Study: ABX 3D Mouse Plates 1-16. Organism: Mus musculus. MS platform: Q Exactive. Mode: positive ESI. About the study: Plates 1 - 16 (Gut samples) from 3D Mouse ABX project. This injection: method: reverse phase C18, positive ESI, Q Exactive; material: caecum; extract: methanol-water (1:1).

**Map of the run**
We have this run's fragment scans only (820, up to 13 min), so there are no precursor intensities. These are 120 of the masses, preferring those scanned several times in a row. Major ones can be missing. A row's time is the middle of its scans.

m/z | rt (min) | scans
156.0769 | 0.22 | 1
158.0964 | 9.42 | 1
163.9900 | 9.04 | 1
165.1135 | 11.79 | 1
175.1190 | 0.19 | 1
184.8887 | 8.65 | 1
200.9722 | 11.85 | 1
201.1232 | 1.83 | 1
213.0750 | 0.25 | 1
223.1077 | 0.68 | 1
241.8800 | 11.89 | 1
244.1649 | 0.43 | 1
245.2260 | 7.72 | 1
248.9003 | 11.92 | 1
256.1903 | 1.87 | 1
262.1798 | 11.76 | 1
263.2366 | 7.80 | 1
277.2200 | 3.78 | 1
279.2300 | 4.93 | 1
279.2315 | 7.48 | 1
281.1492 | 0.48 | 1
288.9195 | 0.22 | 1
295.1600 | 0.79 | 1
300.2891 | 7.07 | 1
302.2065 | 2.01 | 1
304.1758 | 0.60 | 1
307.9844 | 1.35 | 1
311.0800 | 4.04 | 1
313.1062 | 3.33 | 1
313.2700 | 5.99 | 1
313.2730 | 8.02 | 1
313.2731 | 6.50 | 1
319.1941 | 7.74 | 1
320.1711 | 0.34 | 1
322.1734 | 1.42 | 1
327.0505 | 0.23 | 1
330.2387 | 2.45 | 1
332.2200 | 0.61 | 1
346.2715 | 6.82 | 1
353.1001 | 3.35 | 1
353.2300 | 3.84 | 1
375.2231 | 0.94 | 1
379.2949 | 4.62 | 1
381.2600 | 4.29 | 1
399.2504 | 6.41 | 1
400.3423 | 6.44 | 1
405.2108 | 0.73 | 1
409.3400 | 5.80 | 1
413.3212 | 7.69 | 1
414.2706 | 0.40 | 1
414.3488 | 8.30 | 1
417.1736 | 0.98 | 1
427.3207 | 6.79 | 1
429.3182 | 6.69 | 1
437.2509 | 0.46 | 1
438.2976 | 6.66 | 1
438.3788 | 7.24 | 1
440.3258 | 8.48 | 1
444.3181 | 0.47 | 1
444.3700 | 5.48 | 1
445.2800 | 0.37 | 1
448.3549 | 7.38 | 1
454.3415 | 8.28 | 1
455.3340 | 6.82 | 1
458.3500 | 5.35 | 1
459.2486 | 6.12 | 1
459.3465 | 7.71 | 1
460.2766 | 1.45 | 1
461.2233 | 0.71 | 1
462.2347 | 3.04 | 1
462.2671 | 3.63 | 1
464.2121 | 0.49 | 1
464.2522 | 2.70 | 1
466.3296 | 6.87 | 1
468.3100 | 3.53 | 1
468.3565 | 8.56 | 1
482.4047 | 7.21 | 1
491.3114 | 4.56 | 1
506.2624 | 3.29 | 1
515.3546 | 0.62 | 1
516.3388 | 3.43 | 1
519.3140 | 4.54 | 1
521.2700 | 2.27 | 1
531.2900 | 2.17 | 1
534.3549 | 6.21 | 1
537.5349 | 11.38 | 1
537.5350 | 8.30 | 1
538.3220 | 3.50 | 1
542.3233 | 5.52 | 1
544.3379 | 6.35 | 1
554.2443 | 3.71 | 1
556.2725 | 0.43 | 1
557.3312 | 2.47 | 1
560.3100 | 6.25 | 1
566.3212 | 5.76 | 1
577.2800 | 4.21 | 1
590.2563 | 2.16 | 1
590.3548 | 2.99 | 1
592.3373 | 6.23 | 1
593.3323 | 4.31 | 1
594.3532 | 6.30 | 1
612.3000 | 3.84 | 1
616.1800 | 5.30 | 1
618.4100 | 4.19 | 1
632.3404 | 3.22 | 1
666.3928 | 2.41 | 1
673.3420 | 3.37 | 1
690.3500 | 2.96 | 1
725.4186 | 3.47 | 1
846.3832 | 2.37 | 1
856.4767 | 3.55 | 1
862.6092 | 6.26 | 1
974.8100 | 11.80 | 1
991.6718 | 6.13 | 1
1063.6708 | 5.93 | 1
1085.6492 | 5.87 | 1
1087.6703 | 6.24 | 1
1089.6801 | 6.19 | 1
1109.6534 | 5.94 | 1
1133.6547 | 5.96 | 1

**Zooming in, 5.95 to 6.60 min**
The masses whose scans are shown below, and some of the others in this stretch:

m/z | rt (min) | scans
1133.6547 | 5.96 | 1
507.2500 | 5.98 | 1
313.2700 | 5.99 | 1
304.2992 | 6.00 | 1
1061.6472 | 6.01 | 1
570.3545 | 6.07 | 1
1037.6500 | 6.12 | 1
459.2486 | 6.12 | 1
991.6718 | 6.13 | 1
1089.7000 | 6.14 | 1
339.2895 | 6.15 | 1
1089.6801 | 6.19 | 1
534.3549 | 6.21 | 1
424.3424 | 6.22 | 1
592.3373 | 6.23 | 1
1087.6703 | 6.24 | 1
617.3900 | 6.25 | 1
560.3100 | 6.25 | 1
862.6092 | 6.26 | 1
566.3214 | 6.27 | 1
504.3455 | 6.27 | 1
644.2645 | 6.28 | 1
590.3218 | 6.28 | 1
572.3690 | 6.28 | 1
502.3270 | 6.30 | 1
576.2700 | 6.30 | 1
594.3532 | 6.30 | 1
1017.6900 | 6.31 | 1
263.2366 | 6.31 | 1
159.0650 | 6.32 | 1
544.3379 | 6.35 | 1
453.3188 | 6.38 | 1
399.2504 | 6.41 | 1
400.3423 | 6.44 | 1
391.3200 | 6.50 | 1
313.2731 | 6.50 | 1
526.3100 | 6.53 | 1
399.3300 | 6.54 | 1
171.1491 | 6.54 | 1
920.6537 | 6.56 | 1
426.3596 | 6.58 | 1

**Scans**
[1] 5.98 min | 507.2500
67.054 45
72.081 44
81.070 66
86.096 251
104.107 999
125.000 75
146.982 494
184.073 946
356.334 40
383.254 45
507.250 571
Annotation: By mass alone: 104.107 C5H14NO+, 86.096 C5H12N+, 81.070 C6H9+. Commonly read as 104.107 (choline), though other structures fit. No formula scored well. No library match.

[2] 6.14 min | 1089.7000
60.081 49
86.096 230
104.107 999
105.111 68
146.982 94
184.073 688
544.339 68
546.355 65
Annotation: By mass alone: 104.107 C5H14NO+, 86.096 C5H12N+. Commonly read as 104.107 (choline), though other structures fit. No formula scored well. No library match.

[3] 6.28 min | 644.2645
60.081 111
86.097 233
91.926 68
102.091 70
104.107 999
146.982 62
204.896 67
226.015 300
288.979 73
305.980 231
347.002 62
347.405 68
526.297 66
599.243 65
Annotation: By mass alone: 104.107 C5H14NO+, 86.097 C5H12N+, 60.081 C3H10N+. Commonly read as 104.107 (choline), 86.097 (leucine or isoleucine immonium), though other structures fit. No formula scored well. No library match.

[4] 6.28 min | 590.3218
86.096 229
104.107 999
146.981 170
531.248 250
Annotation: Tentatively the lipid LPC 22:6 (C30H50NO7P, [M+Na]+).
Peak formulas, by exact mass: 531.248 = C27H41NaO7P+ (loss of C3H9N); 146.981 = C2H5NaO4P+; 104.107 = C5H14NO+; 86.096 = C5H12N+

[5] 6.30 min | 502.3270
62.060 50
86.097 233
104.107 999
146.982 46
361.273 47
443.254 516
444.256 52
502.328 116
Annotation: C24H50NNaO6P+; most likely C24H50NO6P as [M+Na]+. No structure assigned. Likely class: Glycerophospholipids.
Peak formulas, by exact mass: 502.328 = C24H50NNaO6P+ precursor; 443.254 = C21H41NaO6P+ (loss of C3H9N); 146.982 = C2H5NaO4P+; 104.107 = C5H14NO+; 86.097 = C5H12N+; 62.060 = C2H8NO+

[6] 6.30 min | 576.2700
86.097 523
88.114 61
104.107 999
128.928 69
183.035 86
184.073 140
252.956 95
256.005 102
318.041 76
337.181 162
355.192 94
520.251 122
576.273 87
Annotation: By mass alone: 104.107 C5H14NO+, 86.097 C5H12N+. Commonly read as 104.107 (choline), though other structures fit. No formula scored well. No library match.

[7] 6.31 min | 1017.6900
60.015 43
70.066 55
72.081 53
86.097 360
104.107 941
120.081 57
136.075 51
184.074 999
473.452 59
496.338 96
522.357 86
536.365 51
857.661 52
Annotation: By mass alone: 120.081 C8H10N+, 104.107 C5H14NO+, 86.097 C5H12N+, 72.081 C4H10N+, 70.066 C4H8N+. Commonly read as 104.107 (choline), though other structures fit. No formula scored well. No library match.

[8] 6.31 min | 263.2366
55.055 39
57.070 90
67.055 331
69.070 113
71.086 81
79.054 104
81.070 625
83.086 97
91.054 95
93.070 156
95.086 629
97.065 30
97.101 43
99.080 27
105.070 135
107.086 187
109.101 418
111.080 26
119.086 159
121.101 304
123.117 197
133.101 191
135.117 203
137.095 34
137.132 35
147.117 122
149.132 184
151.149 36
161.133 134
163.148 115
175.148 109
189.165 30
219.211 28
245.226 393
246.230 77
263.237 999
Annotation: Ion formula C18H31O+; adduct and structure open.
Peak formulas, by exact mass: 263.237 = C18H31O+ precursor; 245.226 = C18H29+ (loss of H2O); 219.211 = C16H27+ (loss of C2H4O); 189.165 = C14H21+ (loss of C4H10O); 175.148 = C13H19+ (loss of C5H12O); 163.148 = C12H19+; 161.133 = C12H17+; 151.149 = C11H19+; 149.132 = C11H17+; 147.117 = C11H15+; 137.132 = C10H17+; 137.095 = C9H13O+; 135.117 = C10H15+; 133.101 = C10H13+; 123.117 = C9H15+; 121.101 = C9H13+; 119.086 = C9H11+; 111.080 = C7H11O+; 109.101 = C8H13+; 107.086 = C8H11+; 105.070 = C8H9+; 99.080 = C6H11O+; 97.101 = C7H13+; 97.065 = C6H9O+; 95.086 = C7H11+; 93.070 = C7H9+; 91.054 = C7H7+; 83.086 = C6H11+; 81.070 = C6H9+; 79.054 = C6H7+; 71.086 = C5H11+; 69.070 = C5H9+; 67.055 = C5H7+; 57.070 = C4H9+; 55.055 = C4H7+

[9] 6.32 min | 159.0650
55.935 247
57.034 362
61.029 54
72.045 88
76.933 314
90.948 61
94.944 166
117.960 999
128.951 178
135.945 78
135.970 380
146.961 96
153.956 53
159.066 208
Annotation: C7H11O4+; most likely C7H10O4 as [M+H]+. No structure assigned. Much of the strong signal is not assigned to this ion.

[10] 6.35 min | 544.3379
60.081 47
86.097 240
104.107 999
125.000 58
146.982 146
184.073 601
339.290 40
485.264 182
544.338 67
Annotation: Tentatively the lipid LPC 20:4 (C28H50NO7P, [M+H]+).
Peak formulas, by exact mass: 544.338 = C28H51NO7P+ precursor; 339.290 = C21H39O3+; 184.073 = C5H15NO4P+; 125.000 = C2H6O4P+; 104.107 = C5H14NO+; 86.097 = C5H12N+; 60.081 = C3H10N+

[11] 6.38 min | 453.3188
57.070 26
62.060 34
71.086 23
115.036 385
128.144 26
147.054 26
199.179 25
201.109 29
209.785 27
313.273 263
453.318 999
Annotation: Ion formula probably C24H46NaO6+. A better scan would help confirm this.
Peak formulas, by exact mass: 453.318 = C24H46NaO6+ precursor; 313.273 = C19H37O3+; 201.109 = C8H18NaO4+; 115.036 = C3H8NaO3+; 71.086 = C5H11+; 57.070 = C4H9+

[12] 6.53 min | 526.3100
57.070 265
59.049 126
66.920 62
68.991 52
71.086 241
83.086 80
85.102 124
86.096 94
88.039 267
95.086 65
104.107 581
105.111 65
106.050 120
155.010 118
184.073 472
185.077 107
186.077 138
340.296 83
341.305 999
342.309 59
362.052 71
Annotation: By mass alone: 106.050 C3H8NO3+, 104.107 C5H14NO+, 95.086 C7H11+, 88.039 C3H6NO2+, 86.096 C5H12N+, 85.102 C6H13+, 83.086 C6H11+, 71.086 C5H11+, 59.049 C3H7O+, 57.070 C4H9+. Commonly read as 104.107 (choline), though other structures fit. No formula scored well. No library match.

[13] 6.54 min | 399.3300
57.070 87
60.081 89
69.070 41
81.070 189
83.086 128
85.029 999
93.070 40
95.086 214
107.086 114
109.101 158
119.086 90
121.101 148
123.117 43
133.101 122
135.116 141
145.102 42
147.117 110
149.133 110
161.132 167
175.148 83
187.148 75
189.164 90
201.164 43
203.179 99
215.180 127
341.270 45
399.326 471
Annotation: By mass alone: 161.132 C12H17+, 149.133 C11H17+, 147.117 C11H15+, 135.116 C10H15+, 133.101 C10H13+, 121.101 C9H13+, 119.086 C9H11+, 109.101 C8H13+, 107.086 C8H11+, 95.086 C7H11+, 85.029 C4H5O2+, 83.086 C6H11+, 81.070 C6H9+, 60.081 C3H10N+, 57.070 C4H9+. Commonly read as 85.029 (the acylcarnitine marker), though other structures fit. No formula scored well. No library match.

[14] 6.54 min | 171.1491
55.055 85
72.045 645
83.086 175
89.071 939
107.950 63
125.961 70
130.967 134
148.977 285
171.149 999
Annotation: [M+H]+ of C9H18N2O; best candidate, uncertain: 3-Cyclohexyl-1,1-dimethylurea, CN(C)C(=O)NC1CCCCC1.
Peak formulas, by exact mass: 171.149 = C9H19N2O+ precursor; 89.071 = C3H9N2O+ (loss of C6H10); 83.086 = C6H11+ (loss of C3H8N2O); 72.045 = C3H6NO+ (loss of C6H13N); 55.055 = C4H7+
Possible structures for C9H18N2O [M+H]+ (probability): 3-Cyclohexyl-1,1-dimethylurea, CN(C)C(=O)NC1CCCCC1 (58%); none of these (42%)

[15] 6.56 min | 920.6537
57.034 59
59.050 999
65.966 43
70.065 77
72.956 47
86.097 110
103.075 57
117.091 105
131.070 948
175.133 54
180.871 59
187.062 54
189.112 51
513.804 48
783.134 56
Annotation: By mass alone: 131.070 C6H11O3+, 117.091 C6H13O2+, 86.097 C5H12N+, 70.065 C4H8N+, 59.050 C3H7O+, 57.034 C3H5O+. No formula scored well. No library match.

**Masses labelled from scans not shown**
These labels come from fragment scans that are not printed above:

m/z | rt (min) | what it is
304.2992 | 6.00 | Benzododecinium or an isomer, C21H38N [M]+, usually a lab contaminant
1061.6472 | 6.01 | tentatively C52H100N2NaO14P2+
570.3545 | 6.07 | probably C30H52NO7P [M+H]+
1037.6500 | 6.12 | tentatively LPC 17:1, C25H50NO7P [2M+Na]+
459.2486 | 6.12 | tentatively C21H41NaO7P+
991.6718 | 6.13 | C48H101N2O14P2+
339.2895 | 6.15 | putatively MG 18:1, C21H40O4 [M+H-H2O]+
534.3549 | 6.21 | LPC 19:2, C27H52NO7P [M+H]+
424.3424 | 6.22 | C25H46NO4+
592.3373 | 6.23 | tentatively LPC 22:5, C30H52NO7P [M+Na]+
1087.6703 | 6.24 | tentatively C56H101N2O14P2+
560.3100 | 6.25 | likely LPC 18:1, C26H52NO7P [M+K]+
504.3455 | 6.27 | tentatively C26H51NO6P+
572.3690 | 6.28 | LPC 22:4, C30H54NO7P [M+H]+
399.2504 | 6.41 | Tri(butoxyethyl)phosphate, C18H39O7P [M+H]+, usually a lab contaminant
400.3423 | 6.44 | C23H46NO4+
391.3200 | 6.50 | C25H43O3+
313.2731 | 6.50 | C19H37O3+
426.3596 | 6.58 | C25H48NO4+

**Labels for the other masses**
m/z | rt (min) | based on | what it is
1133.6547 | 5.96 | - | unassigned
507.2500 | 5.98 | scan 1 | unassigned
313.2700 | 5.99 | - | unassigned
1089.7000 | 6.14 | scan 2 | unassigned
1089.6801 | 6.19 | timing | probably [2M+Na]+ of the molecule that gives 534.3549 (LPC 19:2)
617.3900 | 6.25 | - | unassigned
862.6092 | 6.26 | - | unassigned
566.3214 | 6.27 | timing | probably [M+Na]+ of the molecule that gives 544.3379 (tentatively LPC 20:4)
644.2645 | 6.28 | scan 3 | unassigned
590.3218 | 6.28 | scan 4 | tentatively LPC 22:6, C30H50NO7P [M+Na]+
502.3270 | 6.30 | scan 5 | probably C24H50NO6P [M+Na]+
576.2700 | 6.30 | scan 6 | unassigned
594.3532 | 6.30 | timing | probably [M+Na]+ of the molecule that gives 572.3690 (LPC 22:4)
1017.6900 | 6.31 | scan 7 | unassigned
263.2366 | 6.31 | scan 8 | C18H31O+
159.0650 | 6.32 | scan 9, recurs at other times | probably C7H10O4 [M+H]+ (the spectrum may be mixed) (perhaps background, or a peak's tail)
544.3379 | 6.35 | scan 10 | tentatively LPC 20:4, C28H50NO7P [M+H]+
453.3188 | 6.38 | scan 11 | tentatively C24H46NaO6+
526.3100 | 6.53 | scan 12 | unassigned
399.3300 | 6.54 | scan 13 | unassigned
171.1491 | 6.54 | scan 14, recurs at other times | tentatively 3-Cyclohexyl-1,1-dimethylurea, C9H18N2O [M+H]+ (perhaps background, or a peak's tail)
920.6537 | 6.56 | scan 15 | unassigned

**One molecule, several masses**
- At 6.21 min, 2 masses probably come from one molecule, LPC 19:2 (C27H52NO7P): 534.3549 [M+H]+ and 1089.6801 [2M+Na]+.
- At 6.28 min, 2 masses probably come from one molecule, LPC 22:4 (C30H54NO7P): 572.3690 [M+H]+ and 594.3532 [M+Na]+.
- At 6.35 min, 2 masses probably come from one molecule, tentatively LPC 20:4 (C28H50NO7P): 544.3379 [M+H]+ and 566.3214 [M+Na]+.